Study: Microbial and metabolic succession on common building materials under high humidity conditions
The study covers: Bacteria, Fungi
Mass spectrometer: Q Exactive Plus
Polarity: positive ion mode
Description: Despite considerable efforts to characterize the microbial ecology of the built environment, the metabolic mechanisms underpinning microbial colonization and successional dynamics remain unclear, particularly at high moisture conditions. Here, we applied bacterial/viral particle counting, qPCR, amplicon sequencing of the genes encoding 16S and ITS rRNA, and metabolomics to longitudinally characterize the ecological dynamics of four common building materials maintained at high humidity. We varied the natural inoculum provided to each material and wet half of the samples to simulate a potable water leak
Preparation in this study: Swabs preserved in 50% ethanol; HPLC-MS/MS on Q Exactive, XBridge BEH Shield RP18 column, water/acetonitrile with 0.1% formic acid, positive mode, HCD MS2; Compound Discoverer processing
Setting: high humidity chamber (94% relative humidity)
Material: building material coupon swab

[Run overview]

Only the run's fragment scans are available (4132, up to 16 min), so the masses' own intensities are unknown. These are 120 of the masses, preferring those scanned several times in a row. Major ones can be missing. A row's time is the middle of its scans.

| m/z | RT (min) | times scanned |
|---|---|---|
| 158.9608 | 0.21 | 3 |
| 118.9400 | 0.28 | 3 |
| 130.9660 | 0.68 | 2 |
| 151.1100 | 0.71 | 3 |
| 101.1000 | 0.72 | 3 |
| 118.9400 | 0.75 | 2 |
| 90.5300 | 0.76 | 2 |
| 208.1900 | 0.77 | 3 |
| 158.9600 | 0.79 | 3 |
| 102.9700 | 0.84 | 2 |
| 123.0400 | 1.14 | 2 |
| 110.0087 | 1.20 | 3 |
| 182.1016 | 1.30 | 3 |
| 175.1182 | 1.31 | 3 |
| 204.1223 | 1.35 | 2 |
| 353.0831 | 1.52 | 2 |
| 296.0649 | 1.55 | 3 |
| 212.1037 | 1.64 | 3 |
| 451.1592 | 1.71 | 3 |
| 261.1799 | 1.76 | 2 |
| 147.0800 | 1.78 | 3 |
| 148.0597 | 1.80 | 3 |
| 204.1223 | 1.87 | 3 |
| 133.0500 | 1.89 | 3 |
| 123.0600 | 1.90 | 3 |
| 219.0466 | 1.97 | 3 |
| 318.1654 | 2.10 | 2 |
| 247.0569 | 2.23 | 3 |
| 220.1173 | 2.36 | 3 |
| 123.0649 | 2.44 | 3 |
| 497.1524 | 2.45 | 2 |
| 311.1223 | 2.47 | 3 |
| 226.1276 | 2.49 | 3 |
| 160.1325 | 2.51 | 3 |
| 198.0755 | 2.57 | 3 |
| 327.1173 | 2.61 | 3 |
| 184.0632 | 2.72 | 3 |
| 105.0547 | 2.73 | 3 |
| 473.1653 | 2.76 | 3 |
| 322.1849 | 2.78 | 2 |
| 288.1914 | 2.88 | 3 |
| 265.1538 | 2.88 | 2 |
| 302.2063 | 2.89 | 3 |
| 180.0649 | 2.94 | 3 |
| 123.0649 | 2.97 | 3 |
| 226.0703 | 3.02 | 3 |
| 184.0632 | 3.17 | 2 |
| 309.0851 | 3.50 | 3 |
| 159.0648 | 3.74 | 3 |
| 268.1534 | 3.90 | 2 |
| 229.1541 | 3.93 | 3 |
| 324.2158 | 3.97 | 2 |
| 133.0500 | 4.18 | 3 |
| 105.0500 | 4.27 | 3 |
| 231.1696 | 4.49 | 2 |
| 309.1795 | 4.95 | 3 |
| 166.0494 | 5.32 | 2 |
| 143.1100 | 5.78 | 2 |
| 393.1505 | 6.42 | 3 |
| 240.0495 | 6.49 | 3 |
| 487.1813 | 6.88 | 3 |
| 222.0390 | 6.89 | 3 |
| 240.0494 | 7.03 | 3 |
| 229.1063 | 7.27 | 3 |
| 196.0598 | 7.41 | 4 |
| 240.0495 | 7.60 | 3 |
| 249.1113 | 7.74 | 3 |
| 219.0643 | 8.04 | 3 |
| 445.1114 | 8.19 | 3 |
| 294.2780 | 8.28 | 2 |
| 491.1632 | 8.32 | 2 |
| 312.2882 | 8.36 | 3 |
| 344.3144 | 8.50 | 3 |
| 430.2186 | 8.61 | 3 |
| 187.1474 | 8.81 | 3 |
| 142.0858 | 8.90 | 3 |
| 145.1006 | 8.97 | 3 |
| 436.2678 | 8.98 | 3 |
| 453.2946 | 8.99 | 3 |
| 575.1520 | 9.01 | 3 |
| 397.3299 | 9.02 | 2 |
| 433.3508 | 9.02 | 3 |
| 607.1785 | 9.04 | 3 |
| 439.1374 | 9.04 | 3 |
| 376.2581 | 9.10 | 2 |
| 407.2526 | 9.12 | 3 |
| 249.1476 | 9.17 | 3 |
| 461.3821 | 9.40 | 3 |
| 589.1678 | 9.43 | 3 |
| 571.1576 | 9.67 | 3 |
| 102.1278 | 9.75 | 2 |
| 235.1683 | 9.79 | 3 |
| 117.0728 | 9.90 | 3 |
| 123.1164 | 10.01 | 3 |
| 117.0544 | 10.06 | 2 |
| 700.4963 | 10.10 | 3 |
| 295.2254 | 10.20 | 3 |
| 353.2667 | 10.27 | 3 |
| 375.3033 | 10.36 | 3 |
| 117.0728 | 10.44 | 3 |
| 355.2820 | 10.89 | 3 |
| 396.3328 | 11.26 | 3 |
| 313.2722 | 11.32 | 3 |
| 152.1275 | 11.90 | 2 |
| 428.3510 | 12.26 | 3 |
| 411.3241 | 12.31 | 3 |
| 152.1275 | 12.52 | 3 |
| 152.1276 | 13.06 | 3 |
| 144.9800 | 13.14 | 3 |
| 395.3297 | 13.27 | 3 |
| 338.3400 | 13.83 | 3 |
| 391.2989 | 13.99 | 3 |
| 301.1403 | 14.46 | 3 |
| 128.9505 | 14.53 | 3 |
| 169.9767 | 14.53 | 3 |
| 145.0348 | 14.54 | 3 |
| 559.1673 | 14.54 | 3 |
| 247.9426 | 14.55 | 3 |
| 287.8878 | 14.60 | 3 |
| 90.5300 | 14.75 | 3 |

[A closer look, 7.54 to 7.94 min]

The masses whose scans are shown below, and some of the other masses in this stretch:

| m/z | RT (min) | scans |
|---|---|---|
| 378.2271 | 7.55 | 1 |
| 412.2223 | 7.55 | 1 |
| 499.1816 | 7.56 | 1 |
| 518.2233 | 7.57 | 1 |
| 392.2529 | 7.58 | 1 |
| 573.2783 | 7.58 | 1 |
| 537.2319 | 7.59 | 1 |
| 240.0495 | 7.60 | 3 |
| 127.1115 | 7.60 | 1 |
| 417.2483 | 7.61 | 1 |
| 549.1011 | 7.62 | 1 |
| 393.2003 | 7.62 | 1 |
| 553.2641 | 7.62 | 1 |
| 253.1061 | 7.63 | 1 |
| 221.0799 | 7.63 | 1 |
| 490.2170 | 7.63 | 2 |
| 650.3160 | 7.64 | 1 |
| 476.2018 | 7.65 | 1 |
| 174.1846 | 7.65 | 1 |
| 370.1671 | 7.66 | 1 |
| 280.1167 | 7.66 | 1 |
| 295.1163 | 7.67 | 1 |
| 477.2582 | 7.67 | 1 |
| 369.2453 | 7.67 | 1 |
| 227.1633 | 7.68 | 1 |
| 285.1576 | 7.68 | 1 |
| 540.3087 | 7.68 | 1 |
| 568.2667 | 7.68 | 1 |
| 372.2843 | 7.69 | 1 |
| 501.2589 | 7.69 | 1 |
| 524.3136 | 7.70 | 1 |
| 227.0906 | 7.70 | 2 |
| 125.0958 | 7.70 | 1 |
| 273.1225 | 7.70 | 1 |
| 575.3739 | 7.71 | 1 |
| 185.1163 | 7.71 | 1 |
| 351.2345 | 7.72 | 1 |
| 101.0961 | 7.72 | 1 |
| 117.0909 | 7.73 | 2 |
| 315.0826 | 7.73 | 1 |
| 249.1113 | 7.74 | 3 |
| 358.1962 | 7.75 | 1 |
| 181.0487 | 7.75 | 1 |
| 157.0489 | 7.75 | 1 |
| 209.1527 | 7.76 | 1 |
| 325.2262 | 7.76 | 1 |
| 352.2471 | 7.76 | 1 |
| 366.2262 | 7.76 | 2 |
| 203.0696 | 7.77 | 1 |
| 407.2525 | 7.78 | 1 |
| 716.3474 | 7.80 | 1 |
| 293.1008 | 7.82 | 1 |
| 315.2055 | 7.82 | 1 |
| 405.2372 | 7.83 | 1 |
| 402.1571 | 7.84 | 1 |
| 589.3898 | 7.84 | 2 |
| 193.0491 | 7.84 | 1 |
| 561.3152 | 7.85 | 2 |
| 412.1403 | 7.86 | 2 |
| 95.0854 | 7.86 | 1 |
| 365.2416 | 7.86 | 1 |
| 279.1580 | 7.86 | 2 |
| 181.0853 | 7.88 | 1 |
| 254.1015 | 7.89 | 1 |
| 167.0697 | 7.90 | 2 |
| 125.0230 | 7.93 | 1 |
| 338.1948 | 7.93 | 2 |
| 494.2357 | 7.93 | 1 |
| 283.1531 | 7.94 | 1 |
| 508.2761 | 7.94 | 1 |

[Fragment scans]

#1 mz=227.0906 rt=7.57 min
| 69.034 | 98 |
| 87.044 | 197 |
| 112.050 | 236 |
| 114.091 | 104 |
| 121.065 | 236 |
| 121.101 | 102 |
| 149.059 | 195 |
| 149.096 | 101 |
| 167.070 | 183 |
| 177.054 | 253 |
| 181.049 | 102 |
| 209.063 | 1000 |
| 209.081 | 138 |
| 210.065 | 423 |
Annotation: The ion is C11H15O5+.

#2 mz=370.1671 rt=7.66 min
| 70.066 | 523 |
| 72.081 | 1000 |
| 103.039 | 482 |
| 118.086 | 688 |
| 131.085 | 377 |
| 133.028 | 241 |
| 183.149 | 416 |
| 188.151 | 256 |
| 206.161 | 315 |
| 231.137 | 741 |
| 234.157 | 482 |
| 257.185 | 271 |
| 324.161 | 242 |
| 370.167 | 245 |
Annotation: The ion is C18H28NO5S+. This scan alone may not settle the call. Confidence 0.90.
Fragment ions: m/z 370.167 C18H28NO5S+ (precursor); m/z 324.161 C17H26NO3S+ loss of CH2O2; m/z 231.137 C15H19O2+; m/z 133.028 C8H5O2+; m/z 131.085 C10H11+; m/z 118.086 C5H12NO2+; m/z 103.039 C4H7O3+; m/z 72.081 C4H10N+; m/z 70.066 C4H8N+

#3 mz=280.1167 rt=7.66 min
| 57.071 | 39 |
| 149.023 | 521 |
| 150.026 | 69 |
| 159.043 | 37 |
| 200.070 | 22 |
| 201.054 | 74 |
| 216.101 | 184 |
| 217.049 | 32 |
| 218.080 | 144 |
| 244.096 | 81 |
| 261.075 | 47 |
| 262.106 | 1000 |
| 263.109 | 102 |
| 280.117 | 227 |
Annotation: C14H18NO5+; most likely C14H17NO5 as [M+H]+. No structure assigned. Confidence 0.87.
Fragment ions: m/z 280.117 C14H18NO5+ (precursor); m/z 262.106 C14H16NO4+ loss of H2O; m/z 244.096 C14H14NO3+ loss of 2 H2O; m/z 218.080 C12H12NO3+ loss of C2H6O2; m/z 216.101 C13H14NO2+ loss of CH2O2 + H2O; m/z 201.054 C12H9O3+; m/z 149.023 C8H5O3+

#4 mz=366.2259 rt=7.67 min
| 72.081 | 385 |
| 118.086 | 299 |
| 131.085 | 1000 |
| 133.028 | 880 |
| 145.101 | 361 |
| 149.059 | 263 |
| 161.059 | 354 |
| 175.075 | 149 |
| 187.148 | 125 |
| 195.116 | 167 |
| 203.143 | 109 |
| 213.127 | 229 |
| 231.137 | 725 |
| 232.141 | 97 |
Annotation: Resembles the [M+H]+ spectrum of Berkedrimane B (CC(=O)NC(C(=O)OC1CCC(C)(C)C2CC=C3C(=O)OCC3(O)C12C)C(C)C, m/z 408.2381); the precursor differs by -C2H2O. That gives C20H31NO5 ([M+H]+). Probably an acetyl group removed; the site is not known. Treat the relationship as a lead only.
Fragment ions: m/z 231.137 C15H19O2+; m/z 203.143 C14H19O+; m/z 195.116 C15H15+; m/z 187.148 C14H19+; m/z 175.075 C11H11O2+; m/z 161.059 C10H9O2+; m/z 149.059 C9H9O2+; m/z 145.101 C11H13+; m/z 133.028 C8H5O2+; m/z 131.085 C10H11+; m/z 118.086 C5H12NO2+; m/z 72.081 C4H10N+

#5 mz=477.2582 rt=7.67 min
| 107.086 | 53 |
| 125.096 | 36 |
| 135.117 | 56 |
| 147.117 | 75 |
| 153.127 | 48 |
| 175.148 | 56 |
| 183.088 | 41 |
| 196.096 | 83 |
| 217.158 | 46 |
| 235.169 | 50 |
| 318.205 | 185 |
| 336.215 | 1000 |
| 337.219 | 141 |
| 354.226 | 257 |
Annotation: Candidate ion formulas, none certain: C25H37N2O7+ 0.36. Low-mass fragments fit 147.117 C11H15+, 135.117 C10H15+, 107.086 C8H11+.

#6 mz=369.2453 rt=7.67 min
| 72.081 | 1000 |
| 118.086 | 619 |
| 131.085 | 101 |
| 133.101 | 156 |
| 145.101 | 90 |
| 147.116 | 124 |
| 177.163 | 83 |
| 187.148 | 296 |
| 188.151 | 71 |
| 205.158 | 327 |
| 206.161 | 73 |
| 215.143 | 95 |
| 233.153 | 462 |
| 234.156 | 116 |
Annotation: Low-mass fragments fit 147.116 C11H15+, 145.101 C11H13+, 133.101 C10H13+, 131.085 C10H11+, 118.086 C5H12NO2+, 72.081 C4H10N+.

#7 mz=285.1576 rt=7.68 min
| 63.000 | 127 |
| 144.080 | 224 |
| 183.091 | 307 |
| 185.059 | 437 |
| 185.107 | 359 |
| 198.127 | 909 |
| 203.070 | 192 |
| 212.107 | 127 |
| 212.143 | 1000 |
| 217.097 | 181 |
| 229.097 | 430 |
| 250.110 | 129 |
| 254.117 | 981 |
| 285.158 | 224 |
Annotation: C17H21N2O2+; most likely C17H20N2O2 as [M+H]+. No structure assigned. Confidence 0.96.
Ranked candidates for C17H20N2O2 [M+H]+: Penipaline A, CC(C)=CCc1cccc2c3c([nH]c12)CNC(C(=O)O)C3: 36%; CC(C)=CC1c2cccc3[nH]cc(c23)CC(C(=O)O)N1C (in silico): 4%; other: 60%
Fragment ions: m/z 285.158 C17H21N2O2+ (precursor); m/z 254.117 C16H16NO2+ loss of CH5N; m/z 229.097 C13H13N2O2+ loss of C4H8; m/z 217.097 C12H13N2O2+ loss of C5H8; m/z 212.143 C15H18N+ loss of C2H3NO2; m/z 212.107 C14H14NO+ loss of C3H7NO; m/z 198.127 C14H16N+ loss of C3H5NO2; m/z 185.107 C12H13N2+; m/z 185.059 C12H9O2+; m/z 183.091 C12H11N2+; m/z 144.080 C10H10N+

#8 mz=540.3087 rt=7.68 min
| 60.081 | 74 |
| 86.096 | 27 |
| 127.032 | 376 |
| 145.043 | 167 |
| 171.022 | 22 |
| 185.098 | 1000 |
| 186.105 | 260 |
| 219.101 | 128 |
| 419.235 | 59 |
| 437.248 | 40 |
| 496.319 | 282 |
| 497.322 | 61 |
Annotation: Mass differences fit CO2 to 496.319. Low-mass fragments fit 60.081 C3H10N+.

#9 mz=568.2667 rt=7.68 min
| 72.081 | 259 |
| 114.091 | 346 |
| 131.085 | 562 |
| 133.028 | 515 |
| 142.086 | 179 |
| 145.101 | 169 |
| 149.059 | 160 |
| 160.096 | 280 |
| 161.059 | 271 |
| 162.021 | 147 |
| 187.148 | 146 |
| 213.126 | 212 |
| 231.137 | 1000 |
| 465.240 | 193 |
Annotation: Low-mass fragments fit 145.101 C11H13+, 131.085 C10H11+, 114.091 C6H12NO+, 72.081 C4H10N+.

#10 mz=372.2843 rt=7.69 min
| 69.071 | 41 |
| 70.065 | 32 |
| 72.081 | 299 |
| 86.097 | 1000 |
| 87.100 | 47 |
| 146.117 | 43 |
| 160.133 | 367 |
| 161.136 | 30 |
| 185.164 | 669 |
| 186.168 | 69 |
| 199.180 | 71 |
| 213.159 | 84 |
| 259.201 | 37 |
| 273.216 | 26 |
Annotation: C19H38N3O4+; most likely C19H37N3O4 as [M+H]+. No structure assigned. Confidence 0.96. Likely class: Polypeptides.
Fragment ions: m/z 213.159 C11H21N2O2+; m/z 199.180 C11H23N2O+; m/z 185.164 C10H21N2O+; m/z 160.133 C8H18NO2+; m/z 146.117 C7H16NO2+; m/z 86.097 C5H12N+; m/z 72.081 C4H10N+; m/z 69.071 C5H9+

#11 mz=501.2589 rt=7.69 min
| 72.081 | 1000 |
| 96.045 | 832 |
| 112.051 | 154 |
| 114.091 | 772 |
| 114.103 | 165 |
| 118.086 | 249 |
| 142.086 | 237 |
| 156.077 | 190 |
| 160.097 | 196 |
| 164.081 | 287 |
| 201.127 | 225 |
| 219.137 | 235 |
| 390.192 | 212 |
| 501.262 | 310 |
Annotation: Low-mass fragments fit 160.097 C7H14NO3+, 156.077 C6H10N3O2+, 142.086 C7H12NO2+, 118.086 C5H12NO2+, 114.091 C6H12NO+, 96.045 C5H6NO+, 72.081 C4H10N+.

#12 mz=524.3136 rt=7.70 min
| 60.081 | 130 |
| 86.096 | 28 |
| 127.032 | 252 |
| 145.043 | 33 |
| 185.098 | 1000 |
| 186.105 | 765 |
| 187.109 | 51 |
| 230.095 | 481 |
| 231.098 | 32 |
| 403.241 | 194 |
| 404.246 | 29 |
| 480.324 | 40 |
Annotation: Candidate ion formulas, none certain: C27H46N3O5S+ 0.41. Low-mass fragments fit 60.081 C3H10N+.

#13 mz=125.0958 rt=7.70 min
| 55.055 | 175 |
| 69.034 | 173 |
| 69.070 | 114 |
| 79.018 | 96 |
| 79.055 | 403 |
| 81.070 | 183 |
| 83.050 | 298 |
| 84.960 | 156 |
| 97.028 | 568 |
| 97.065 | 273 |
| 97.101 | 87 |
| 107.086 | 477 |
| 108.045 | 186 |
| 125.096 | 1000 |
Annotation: The ion is C8H13O+. May be an in-source fragment. Confidence 1.00.
Fragment ions: m/z 125.096 C8H13O+ (precursor); m/z 107.086 C8H11+ loss of H2O; m/z 97.101 C7H13+ loss of CO; m/z 97.065 C6H9O+ loss of C2H4; m/z 83.050 C5H7O+ loss of C3H6; m/z 81.070 C6H9+ loss of C2H4O; m/z 79.055 C6H7+ loss of C2H6O; m/z 69.070 C5H9+ loss of C3H4O; m/z 69.034 C4H5O+ loss of C4H8; m/z 55.055 C4H7+ loss of C4H6O

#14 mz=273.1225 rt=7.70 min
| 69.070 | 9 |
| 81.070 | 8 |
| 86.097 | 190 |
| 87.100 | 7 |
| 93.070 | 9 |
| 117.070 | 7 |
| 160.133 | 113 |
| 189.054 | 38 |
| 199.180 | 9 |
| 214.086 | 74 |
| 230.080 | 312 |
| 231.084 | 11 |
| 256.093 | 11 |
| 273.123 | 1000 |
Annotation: C15H17N2O3+; most likely C15H16N2O3 as [M+H]+. No structure assigned. Confidence 0.70.
Fragment ions: m/z 273.123 C15H17N2O3+ (precursor); m/z 230.080 C13H12NO3+ loss of C2H5N; m/z 214.086 C13H12NO2+ loss of C2H5NO; m/z 189.054 C11H9O3+ loss of C4H8N2; m/z 86.097 C5H12N+

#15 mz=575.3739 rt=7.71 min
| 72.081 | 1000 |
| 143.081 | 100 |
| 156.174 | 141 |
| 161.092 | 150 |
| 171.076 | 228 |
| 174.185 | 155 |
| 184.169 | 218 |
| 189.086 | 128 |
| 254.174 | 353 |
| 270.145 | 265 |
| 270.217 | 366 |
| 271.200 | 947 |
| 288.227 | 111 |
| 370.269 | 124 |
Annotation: Candidate ion formulas, none certain: C26H51N6O8+ 0.22. Low-mass fragments fit 174.185 C10H24NO+, 171.076 C7H11N2O3+, 161.092 C6H13N2O3+, 156.174 C10H22N+, 143.081 C6H11N2O2+, 72.081 C4H10N+.

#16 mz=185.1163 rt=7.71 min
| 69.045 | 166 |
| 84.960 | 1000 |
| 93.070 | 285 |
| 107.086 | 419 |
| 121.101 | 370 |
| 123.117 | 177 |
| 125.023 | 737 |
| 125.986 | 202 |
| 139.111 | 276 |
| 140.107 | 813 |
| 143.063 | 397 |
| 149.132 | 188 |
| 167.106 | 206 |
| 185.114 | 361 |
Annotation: The ion is C10H17O3+. This scan alone may not settle the call. Some main peaks are unassigned, so the spectrum may be mixed.

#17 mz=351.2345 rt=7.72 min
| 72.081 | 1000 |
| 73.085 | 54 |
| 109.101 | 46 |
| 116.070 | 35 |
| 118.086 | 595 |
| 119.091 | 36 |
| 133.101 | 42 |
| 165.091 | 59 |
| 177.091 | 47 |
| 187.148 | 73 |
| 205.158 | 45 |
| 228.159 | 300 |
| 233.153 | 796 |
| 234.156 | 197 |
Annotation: Low-mass fragments fit 118.086 C5H12NO2+, 72.081 C4H10N+.

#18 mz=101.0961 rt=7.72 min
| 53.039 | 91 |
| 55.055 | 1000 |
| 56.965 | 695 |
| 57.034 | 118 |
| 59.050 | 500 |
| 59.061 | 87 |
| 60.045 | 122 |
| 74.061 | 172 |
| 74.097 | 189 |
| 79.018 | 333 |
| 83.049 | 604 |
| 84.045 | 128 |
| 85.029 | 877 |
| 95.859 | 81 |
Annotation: The ion is C6H13O+. This scan alone may not settle the call.

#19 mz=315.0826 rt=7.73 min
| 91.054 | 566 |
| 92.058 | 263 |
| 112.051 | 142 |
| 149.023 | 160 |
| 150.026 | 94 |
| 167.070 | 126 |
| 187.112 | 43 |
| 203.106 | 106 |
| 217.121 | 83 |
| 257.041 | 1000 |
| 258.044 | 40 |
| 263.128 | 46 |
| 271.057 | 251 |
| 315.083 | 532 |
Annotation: C15H16NaO6+; most likely C15H16O6 as [M+Na]+. No structure assigned. Confidence 0.96.
Fragment ions: m/z 315.083 C15H16NaO6+ (precursor); m/z 271.057 C13H12NaO5+ loss of C2H4O; m/z 257.041 C12H10NaO5+ loss of C3H6O; m/z 203.106 C13H15O2+; m/z 187.112 C13H15O+; m/z 167.070 C9H11O3+; m/z 149.023 C8H5O3+; m/z 91.054 C7H7+

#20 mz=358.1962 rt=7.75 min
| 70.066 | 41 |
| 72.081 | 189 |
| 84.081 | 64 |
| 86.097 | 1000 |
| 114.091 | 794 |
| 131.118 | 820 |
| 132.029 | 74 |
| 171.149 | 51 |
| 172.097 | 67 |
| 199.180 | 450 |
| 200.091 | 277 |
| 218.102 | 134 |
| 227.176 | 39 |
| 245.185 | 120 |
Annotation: Best ion formula, uncertain: C16H28N3O6+. Confidence 0.61.
Ranked candidates for C16H27N3O6 [M+H]+: CCC(C)C(NC(=O)C1OC1C(=O)O)C(=O)NCCCCNC(C)=O: 8%; CC(=O)NCCCCNC(=O)C(CC(C)C)NC(=O)C1OC1C(=O)O (in silico): 3%; other: 89%
Fragment ions: m/z 245.185 C12H25N2O3+; m/z 218.102 C9H16NO5+; m/z 200.091 C9H14NO4+; m/z 199.180 C11H23N2O+; m/z 172.097 C8H14NO3+; m/z 171.149 C9H19N2O+; m/z 132.029 C4H6NO4+; m/z 131.118 C6H15N2O+; m/z 114.091 C6H12NO+; m/z 86.097 C5H12N+; m/z 84.081 C5H10N+; m/z 72.081 C4H10N+; m/z 70.066 C4H8N+

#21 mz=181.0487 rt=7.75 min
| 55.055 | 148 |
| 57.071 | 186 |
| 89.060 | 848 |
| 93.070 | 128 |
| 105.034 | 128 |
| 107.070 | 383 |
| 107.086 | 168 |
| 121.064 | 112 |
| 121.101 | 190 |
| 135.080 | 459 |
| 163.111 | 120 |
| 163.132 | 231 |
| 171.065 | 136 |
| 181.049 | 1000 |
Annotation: Best ion formula, uncertain: C9H9O4+.

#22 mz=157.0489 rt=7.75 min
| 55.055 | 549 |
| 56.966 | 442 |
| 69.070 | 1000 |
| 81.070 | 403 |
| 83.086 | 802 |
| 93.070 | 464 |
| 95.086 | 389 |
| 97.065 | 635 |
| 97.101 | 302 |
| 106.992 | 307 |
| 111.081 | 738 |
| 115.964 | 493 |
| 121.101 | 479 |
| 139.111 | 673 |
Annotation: Best ion formula, uncertain: C7H9O4+. This scan alone may not settle the call. Some main peaks are unassigned, so the spectrum may be mixed.

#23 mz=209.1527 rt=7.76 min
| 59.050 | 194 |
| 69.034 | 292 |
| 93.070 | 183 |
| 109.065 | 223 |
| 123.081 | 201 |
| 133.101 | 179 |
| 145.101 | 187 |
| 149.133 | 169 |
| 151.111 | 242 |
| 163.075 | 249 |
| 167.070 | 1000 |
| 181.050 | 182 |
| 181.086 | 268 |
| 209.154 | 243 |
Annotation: The ion is C13H21O2+. Confidence 1.00.
Ranked candidates for C13H20O2 [M+H]+: CC(=O)C=CC12OC1(C)CCCC2(C)C: 25%; hydroxy-beta-ionone, CC(=O)C=CC1=C(C)CC(O)CC1(C)C: 7%; Nectriatone C, CC(=O)C=CC1(C)C(C)CCC(=O)C1C: 5%; other: 63%
Fragment ions: m/z 209.154 C13H21O2+ (precursor); m/z 151.111 C10H15O+ loss of C3H6O; m/z 149.133 C11H17+ loss of C2H4O2; m/z 145.101 C11H13+; m/z 133.101 C10H13+ loss of C3H8O2; m/z 123.081 C8H11O+ loss of C5H10O; m/z 109.065 C7H9O+; m/z 93.070 C7H9+; m/z 69.034 C4H5O+; m/z 59.050 C3H7O+

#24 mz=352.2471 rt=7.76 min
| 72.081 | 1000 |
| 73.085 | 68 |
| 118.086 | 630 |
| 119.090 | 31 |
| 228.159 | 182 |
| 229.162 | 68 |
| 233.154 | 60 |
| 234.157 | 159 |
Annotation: C20H34NO4+; most likely C20H33NO4 as [M+H]+. No structure assigned. Confidence 0.72. Likely class: Carboxylic acids and derivatives.
Fragment ions: m/z 233.154 C15H21O2+; m/z 228.159 C12H22NO3+; m/z 118.086 C5H12NO2+; m/z 72.081 C4H10N+

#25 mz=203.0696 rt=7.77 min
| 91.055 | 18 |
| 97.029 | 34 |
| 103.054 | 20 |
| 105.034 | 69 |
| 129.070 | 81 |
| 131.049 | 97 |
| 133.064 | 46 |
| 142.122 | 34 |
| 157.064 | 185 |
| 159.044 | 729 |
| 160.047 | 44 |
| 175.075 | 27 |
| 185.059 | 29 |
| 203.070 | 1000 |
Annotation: The ion is C12H11O3+. Confidence 1.00.
Fragment ions: m/z 203.070 C12H11O3+ (precursor); m/z 159.044 C10H7O2+ loss of C2H4O; m/z 157.064 C11H9O+ loss of CH2O2; m/z 133.064 C9H9O+ loss of C3H2O2; m/z 131.049 C9H7O+ loss of C3H4O2; m/z 129.070 C10H9+ loss of C2H2O3; m/z 105.034 C7H5O+ loss of C5H6O2; m/z 97.029 C5H5O2+

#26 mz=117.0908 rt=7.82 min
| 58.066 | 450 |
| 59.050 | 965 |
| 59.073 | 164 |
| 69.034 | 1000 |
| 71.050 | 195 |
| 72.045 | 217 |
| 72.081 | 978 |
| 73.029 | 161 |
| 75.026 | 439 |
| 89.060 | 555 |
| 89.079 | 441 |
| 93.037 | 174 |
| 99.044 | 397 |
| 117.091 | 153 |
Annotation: The ion is C6H13O2+. Some main peaks are unassigned, so the spectrum may be mixed.

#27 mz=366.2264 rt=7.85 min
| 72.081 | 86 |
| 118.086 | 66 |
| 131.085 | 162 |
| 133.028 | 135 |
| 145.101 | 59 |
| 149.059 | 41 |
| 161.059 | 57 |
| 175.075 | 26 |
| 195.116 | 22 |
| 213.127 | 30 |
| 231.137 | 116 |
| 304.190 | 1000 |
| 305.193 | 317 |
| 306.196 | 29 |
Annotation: Best ion formula, uncertain: C20H32NO5+. Confidence 0.82.
Ranked candidates for C20H28O5 [M+NH4]+: CC=C(C)C(=O)OC1CCC2(C)C3=C(COC3=O)CC(O)C2C1(C)C: 7%; CC=C(C)C(=O)OC1CCC2(C)CC3OC(=O)C(C)=C3CC2C1(C)O: 5%; other: 88%
Fragment ions: m/z 304.190 C18H26NO3+ loss of C2H6O2; m/z 231.137 C15H19O2+; m/z 161.059 C10H9O2+; m/z 149.059 C9H9O2+; m/z 145.101 C11H13+; m/z 133.028 C8H5O2+; m/z 131.085 C10H11+; m/z 118.086 C5H12NO2+; m/z 72.081 C4H10N+

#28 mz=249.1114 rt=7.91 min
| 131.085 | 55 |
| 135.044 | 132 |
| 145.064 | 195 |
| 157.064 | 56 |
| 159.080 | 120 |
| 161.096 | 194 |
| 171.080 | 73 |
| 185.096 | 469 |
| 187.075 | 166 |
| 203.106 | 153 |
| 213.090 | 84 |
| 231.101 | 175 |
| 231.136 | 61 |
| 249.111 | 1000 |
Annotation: The ion is C14H17O4+. Confidence 1.00.
Fragment ions: m/z 249.111 C14H17O4+ (precursor); m/z 231.101 C14H15O3+ loss of H2O; m/z 213.090 C14H13O2+ loss of 2 H2O; m/z 203.106 C13H15O2+ loss of CH2O2; m/z 187.075 C12H11O2+ loss of C2H6O2; m/z 185.096 C13H13O+ loss of CH2O2 + H2O; m/z 171.080 C12H11O+ loss of C2H6O3; m/z 161.096 C11H13O+ loss of C3H4O3; m/z 159.080 C11H11O+ loss of C3H6O3; m/z 157.064 C11H9O+ loss of C3H8O3; m/z 145.064 C10H9O+; m/z 135.044 C8H7O2+; m/z 131.085 C10H11+

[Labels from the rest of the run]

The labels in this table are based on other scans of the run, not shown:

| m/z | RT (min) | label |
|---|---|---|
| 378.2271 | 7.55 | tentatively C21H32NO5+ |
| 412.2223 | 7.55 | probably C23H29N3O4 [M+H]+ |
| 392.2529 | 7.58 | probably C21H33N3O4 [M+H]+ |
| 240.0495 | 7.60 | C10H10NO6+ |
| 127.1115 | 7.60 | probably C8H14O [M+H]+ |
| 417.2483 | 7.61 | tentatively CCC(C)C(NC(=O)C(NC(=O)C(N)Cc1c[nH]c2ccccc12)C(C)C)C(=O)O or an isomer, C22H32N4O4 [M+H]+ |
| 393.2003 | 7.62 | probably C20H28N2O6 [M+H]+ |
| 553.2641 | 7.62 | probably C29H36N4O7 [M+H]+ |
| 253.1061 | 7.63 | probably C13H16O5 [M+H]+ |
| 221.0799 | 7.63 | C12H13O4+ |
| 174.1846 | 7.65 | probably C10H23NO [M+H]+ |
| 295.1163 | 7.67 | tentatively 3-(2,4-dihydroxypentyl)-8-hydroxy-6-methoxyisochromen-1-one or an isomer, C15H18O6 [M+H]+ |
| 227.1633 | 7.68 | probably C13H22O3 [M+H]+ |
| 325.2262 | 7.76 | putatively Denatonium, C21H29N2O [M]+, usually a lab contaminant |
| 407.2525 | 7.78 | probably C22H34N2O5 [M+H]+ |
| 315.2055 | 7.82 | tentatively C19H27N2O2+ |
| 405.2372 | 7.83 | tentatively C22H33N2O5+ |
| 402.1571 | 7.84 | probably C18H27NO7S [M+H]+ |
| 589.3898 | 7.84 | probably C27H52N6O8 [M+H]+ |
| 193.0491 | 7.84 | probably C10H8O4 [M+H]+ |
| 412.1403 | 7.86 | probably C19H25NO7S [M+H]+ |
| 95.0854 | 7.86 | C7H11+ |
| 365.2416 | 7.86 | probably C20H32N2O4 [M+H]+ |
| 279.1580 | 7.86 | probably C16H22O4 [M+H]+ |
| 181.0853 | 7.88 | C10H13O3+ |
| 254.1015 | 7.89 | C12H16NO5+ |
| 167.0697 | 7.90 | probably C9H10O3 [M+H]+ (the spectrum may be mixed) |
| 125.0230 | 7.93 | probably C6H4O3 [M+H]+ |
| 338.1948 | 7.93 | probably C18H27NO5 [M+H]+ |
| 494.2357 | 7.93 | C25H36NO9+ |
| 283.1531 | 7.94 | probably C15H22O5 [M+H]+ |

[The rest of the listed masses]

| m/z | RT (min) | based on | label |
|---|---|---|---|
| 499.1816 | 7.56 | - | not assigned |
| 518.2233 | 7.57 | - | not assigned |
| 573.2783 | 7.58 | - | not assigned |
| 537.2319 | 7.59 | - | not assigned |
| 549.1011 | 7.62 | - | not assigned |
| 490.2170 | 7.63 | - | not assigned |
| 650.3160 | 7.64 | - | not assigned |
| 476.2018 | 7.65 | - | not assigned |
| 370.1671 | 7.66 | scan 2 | probably C18H28NO5S+ |
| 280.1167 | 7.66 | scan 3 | probably C14H17NO5 [M+H]+ |
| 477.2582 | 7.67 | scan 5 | not assigned |
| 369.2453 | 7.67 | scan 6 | not assigned |
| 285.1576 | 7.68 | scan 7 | probably C17H20N2O2 [M+H]+ |
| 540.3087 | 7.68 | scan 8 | not assigned |
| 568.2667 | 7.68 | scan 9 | not assigned |
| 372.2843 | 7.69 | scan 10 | probably C19H37N3O4 [M+H]+ |
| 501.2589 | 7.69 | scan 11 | not assigned |
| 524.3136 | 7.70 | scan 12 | not assigned |
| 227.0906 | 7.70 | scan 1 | probably C11H15O5+ |
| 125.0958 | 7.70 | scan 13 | C8H13O+ |
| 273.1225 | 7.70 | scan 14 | probably C15H16N2O3 [M+H]+ |
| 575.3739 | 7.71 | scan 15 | not assigned |
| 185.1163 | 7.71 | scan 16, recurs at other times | probably C10H17O3+ (the spectrum may be mixed) (perhaps background, or a peak's tail) |
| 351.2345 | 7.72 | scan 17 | not assigned |
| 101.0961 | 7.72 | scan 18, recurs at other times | probably C6H13O+ (perhaps background, or a peak's tail) |
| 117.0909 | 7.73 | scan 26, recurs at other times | probably C6H13O2+ (the spectrum may be mixed) (perhaps background, or a peak's tail) |
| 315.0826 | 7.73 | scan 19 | probably C15H16O6 [M+Na]+ |
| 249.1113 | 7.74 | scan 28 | C14H17O4+ |
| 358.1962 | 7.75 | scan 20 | tentatively C16H28N3O6+ |
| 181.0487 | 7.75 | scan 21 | tentatively C9H9O4+ |
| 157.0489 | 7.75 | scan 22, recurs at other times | tentatively C7H9O4+ (the spectrum may be mixed) (perhaps background, or a peak's tail) |
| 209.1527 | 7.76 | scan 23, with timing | probably [M+H-H2O]+ of the molecule that gives 227.1633 (C13H22O3) |
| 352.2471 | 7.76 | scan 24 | probably C20H33NO4 [M+H]+ |
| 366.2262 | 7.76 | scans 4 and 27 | probably C20H31NO5 [M+H]+ |
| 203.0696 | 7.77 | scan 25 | C12H11O3+ |
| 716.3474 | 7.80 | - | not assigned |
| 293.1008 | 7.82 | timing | probably [M+H]+ of the molecule that gives 315.0826 (C15H16O6) |
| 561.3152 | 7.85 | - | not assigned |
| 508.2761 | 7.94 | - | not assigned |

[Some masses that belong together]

- At 7.68 min, 2 masses probably come from one molecule, C13H22O3: 227.1633 [M+H]+ and 209.1527 [M+H-H2O]+.
- At 7.73 min, 2 masses probably come from one molecule, C15H16O6: 315.0826 [M+Na]+ and 293.1008 [M+H]+.